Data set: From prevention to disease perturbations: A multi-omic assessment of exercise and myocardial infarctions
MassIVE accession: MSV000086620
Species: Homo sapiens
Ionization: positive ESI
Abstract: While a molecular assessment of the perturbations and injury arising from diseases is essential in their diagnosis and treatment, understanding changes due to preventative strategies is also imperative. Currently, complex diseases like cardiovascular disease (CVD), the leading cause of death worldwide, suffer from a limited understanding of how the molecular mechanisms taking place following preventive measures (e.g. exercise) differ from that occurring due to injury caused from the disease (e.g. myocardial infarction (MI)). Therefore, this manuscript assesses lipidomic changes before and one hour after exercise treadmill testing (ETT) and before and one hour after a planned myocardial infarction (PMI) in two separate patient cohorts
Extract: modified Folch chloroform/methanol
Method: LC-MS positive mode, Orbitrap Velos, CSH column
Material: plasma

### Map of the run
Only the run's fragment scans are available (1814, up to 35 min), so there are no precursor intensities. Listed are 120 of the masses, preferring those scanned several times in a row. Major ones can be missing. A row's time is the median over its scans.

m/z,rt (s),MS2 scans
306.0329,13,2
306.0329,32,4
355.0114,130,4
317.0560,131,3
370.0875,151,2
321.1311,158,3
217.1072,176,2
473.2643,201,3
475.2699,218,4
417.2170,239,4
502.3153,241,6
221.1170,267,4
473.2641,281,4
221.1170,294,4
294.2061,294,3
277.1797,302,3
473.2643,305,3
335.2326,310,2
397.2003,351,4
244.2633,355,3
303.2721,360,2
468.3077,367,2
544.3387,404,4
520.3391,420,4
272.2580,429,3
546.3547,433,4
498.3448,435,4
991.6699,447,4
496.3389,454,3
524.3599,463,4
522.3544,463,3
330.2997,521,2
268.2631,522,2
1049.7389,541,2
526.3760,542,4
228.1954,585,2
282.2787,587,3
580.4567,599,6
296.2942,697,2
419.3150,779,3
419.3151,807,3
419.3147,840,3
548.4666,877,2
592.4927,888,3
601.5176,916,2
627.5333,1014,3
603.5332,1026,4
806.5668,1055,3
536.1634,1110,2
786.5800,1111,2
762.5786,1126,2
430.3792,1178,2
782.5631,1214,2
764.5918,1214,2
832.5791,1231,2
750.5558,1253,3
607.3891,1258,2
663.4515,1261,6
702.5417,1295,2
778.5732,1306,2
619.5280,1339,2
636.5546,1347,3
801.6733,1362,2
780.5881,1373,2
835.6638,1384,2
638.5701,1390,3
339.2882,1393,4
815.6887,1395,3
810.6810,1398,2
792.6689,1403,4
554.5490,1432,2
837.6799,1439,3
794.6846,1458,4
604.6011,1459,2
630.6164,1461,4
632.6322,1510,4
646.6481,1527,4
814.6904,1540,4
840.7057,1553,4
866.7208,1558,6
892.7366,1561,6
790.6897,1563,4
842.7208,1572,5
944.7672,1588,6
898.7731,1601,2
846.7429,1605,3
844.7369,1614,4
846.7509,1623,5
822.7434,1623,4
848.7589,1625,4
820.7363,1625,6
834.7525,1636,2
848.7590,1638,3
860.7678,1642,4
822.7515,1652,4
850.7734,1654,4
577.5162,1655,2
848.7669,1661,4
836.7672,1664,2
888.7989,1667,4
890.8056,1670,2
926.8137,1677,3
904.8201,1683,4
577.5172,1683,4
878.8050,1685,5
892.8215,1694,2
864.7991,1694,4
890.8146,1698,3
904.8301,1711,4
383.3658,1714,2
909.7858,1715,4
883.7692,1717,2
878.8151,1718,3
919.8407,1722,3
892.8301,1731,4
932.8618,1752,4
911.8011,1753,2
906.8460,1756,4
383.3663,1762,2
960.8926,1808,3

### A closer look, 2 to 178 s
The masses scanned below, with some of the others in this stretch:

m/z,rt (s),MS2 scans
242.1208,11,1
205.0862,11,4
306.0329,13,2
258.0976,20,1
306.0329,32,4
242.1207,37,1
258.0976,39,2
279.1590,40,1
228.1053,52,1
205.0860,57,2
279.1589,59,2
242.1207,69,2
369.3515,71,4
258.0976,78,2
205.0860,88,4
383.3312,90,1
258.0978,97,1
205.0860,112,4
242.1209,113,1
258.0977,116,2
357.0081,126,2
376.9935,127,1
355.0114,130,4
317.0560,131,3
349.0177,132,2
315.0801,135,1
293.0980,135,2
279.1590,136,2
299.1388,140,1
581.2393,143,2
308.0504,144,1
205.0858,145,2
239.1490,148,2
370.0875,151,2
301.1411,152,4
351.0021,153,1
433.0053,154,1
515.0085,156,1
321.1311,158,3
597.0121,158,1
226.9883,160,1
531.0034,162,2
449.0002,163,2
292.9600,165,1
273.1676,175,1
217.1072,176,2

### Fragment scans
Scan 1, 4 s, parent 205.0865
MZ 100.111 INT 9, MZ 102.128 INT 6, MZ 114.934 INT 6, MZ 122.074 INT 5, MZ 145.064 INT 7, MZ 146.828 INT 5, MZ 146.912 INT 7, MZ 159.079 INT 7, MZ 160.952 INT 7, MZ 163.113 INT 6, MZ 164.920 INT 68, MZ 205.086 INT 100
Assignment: Likely inorganic or metal-containing ion. This scan alone may not settle the call.

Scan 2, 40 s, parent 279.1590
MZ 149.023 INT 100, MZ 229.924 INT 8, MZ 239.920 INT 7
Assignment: C16H23O4+; most likely C16H22O4 as [M+H]+. No structure assigned.
Annotated peaks:
  149.023 C8H5O3+

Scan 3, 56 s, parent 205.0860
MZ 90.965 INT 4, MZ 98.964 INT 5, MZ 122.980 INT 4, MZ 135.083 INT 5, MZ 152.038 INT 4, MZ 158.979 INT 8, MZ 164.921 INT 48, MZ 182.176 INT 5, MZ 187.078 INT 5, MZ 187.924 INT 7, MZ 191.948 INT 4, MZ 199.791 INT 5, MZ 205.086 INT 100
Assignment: Ion formula probably C12H13O3+. This scan alone may not settle the call.

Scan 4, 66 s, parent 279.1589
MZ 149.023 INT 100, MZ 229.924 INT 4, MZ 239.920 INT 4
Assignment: C16H23O4+; most likely C16H22O4 as [M+H]+. No structure assigned. Class: Benzene and substituted derivatives.
Annotated peaks:
  149.023 C8H5O3+

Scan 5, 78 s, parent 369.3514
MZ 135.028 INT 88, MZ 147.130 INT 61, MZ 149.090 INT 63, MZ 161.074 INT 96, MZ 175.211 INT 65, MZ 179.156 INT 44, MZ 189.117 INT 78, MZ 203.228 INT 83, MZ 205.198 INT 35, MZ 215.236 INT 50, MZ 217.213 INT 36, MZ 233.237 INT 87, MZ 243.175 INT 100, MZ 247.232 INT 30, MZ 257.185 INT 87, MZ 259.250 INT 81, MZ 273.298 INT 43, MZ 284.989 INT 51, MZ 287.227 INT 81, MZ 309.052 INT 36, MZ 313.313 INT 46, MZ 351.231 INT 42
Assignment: The ion is C27H45+. This scan alone may not settle the call. Some main peaks are unassigned, so the spectrum may be mixed.

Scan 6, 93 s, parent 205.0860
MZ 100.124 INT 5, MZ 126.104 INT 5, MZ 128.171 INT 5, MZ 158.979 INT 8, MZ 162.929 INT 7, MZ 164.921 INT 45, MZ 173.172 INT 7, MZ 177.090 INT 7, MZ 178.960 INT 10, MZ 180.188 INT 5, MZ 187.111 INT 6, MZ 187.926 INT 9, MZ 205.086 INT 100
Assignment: Ion formula probably C12H13O3+. This scan alone may not settle the call.

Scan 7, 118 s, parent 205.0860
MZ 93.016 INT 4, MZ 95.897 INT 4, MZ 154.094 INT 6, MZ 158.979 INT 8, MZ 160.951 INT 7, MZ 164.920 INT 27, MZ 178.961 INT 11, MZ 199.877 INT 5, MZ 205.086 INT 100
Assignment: Ion formula probably C12H13O3+. This scan alone may not settle the call.

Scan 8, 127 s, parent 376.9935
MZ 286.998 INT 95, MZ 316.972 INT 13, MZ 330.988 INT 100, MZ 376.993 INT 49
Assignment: Precursor loses CH2O2 to 330.988, C2H4O2 to 316.972. Ranked ion formulas (unconfirmed): C9H14O12PS+, score 0.17. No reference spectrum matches.

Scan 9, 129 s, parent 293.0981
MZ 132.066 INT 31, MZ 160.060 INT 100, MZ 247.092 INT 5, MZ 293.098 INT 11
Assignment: C10H16N2O8, seen as [M+H]+; assigned to EDTA, O=C(O)CN(CCN(CC(=O)O)CC(=O)O)CC(=O)O.
Candidates for C10H16N2O8 [M+H]+, with the chance of each:
  EDTA, O=C(O)CN(CCN(CC(=O)O)CC(=O)O)CC(=O)O, p=94%
  none of these, p=6%
Annotated peaks:
  293.098 precursor
  247.092 C9H15N2O6+ loss of CH2O2
  160.060 C6H10NO4+ (piece *CCN(CC(=O)O)CC(=O)O)
  132.066 C5H10NO3+

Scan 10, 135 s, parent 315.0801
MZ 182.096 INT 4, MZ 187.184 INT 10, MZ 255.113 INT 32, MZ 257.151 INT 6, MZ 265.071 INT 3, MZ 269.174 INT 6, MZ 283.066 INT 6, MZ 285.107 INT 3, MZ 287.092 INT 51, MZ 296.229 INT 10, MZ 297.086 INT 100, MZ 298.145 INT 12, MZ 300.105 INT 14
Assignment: Elutes with scan 9, and the two masses fit one molecule, C10H16N2O8, as [M+H]+ there and [M+Na]+ here. So this ion is probably C10H16N2NaO8+.

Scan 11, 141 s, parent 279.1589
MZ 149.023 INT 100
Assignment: C16H23O4+; most likely C16H22O4 as [M+H]+. No structure assigned.
Candidates for C16H22O4 [M+H]+, with the chance of each:
  Dibutyl phthalate, CCCCOC(=O)c1ccccc1C(=O)OCCCC, p=27%
  Octyl hydrogen phthalate, CCCCCCCCOC(=O)c1ccccc1C(=O)O, p=5%
  Diisobutyl phthalate, CC(C)COC(=O)c1ccccc1C(=O)OCC(C)C, p=5%
  none of these, p=63%
Annotated peaks:
  149.023 C8H5O3+

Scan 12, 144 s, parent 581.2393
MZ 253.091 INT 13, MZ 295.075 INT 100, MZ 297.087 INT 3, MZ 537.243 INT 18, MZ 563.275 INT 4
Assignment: Ion formula probably C33H33N4O6+. Class: Tetrapyrroles and derivatives. This scan alone may not settle the call.
Annotated peaks:
  295.075 C21H11O2+

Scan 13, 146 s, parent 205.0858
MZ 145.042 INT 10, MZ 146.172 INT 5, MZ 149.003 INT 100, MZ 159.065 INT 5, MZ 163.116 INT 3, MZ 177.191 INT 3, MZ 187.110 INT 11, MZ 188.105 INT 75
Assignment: Ion formula probably C12H13O3+. This scan alone may not settle the call. Some main peaks are unassigned, so the spectrum may be mixed.

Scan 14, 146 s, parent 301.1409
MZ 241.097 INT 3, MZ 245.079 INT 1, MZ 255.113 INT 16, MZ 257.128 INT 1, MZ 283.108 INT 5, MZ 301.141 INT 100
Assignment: Ion formula probably C16H22NaO4+. This ion alone may not settle the call.

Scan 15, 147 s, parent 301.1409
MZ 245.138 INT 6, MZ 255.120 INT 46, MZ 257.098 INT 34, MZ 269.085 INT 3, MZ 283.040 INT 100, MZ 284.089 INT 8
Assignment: Ion formula probably C16H22NaO4+. This ion alone may not settle the call. Some main peaks are unassigned, so the spectrum may be mixed.

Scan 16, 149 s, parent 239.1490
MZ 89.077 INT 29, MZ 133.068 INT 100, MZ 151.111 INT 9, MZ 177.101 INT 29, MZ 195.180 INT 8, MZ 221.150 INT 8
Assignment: The ion is C10H23O6+. This scan alone may not settle the call. Some main peaks are unassigned, so the spectrum may be mixed.

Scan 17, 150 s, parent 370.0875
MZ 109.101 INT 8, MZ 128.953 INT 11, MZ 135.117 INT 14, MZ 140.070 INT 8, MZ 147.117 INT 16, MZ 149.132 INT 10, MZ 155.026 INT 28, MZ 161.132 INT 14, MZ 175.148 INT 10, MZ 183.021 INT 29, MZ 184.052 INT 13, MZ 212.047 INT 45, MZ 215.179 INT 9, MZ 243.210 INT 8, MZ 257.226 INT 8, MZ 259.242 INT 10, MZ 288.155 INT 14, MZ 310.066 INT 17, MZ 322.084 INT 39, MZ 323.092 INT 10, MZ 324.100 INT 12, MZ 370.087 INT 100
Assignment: Precursor loses CH4S to 322.084, C2H4O2 to 310.066. Small ions: 161.132 C12H17+, 149.132 C11H17+, 147.117 C11H15+, 140.070 C7H10NO2+, 135.117 C10H15+, 109.101 C8H13+. No formula scored well. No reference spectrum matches.

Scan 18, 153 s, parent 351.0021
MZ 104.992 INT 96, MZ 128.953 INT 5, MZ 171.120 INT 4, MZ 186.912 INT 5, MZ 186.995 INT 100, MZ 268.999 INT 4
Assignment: Reads as salt cluster ion (C8H12O8Na5+).

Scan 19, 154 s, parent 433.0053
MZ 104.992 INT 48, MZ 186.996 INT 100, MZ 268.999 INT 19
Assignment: Reads as salt cluster ion (C10H15O10Na6+).

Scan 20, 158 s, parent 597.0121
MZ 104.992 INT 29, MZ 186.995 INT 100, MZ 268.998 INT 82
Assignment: Reads as salt cluster ion (C14H21O14Na8+).

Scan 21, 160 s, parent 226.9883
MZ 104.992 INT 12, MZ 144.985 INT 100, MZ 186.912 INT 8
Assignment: Likely inorganic or metal-containing ion.

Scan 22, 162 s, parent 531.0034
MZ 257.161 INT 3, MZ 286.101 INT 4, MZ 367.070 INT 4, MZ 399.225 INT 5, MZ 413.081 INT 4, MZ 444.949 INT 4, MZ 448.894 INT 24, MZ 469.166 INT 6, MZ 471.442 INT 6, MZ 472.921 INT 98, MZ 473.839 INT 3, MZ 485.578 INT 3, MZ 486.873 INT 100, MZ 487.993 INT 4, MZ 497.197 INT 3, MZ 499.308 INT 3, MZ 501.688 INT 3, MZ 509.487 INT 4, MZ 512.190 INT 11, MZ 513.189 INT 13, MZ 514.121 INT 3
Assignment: Likely inorganic or metal-containing ion. This scan alone may not settle the call.

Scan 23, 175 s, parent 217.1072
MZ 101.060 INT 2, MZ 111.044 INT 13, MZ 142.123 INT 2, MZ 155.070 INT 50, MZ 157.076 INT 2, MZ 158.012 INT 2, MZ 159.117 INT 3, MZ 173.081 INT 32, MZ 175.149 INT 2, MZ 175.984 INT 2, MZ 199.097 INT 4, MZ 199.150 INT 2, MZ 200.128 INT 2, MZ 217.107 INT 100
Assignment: Ranked ion formulas (unconfirmed): C10H17O5+, score 0.77. If right, neutral C10H16O5, [M+H]+. Assuming C10H17O5+: fragment formulas: 199.097 C10H15O4+, 173.081 C8H13O4+, 155.070 C8H11O3+, 111.044 C6H7O2+. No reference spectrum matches.

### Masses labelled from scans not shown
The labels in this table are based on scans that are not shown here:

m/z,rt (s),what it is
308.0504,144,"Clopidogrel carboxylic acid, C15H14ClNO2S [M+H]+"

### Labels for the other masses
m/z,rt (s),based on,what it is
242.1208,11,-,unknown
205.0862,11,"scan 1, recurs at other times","probably an inorganic or metal-containing ion (perhaps background, or a peak's tail)"
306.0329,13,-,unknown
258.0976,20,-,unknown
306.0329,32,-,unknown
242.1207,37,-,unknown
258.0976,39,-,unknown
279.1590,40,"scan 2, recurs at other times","probably C16H22O4 [M+H]+ (perhaps background, or a peak's tail)"
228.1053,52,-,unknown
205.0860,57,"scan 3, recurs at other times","tentatively C12H13O3+ (perhaps background, or a peak's tail)"
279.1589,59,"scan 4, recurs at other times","probably C16H22O4 [M+H]+ (perhaps background, or a peak's tail)"
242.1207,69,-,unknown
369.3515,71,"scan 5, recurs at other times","probably C27H45+ (the spectrum may be mixed) (perhaps background, or a peak's tail)"
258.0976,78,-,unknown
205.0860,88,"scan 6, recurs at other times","tentatively C12H13O3+ (perhaps background, or a peak's tail)"
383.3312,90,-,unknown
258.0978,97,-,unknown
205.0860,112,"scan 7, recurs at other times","tentatively C12H13O3+ (perhaps background, or a peak's tail)"
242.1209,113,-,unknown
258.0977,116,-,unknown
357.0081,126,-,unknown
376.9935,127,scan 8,unknown
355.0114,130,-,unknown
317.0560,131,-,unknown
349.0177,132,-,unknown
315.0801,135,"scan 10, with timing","probably [M+Na]+ of the molecule that gives 293.0980 (EDTA), usually a lab contaminant"
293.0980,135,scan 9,"EDTA, C10H16N2O8 [M+H]+, usually a lab contaminant"
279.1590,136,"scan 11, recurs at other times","probably C16H22O4 [M+H]+ (perhaps background, or a peak's tail)"
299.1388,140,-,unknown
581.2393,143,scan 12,tentatively C33H33N4O6+
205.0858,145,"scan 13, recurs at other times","tentatively C12H13O3+ (the spectrum may be mixed) (perhaps background, or a peak's tail)"
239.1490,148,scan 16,probably C10H23O6+ (the spectrum may be mixed)
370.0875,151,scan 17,unknown
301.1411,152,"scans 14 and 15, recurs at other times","tentatively C16H22NaO4+ (perhaps background, or a peak's tail)"
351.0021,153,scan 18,probably a salt cluster ion
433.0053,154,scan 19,probably a salt cluster ion
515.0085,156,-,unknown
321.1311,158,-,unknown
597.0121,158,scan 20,probably a salt cluster ion
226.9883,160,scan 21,probably an inorganic or metal-containing ion
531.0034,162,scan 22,probably an inorganic or metal-containing ion
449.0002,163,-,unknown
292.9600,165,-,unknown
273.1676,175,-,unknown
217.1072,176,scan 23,unknown

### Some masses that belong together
- At 135 s, 2 masses probably come from one molecule, EDTA (C10H16N2O8), usually a lab contaminant: 293.0980 [M+H]+ and 315.0801 [M+Na]+.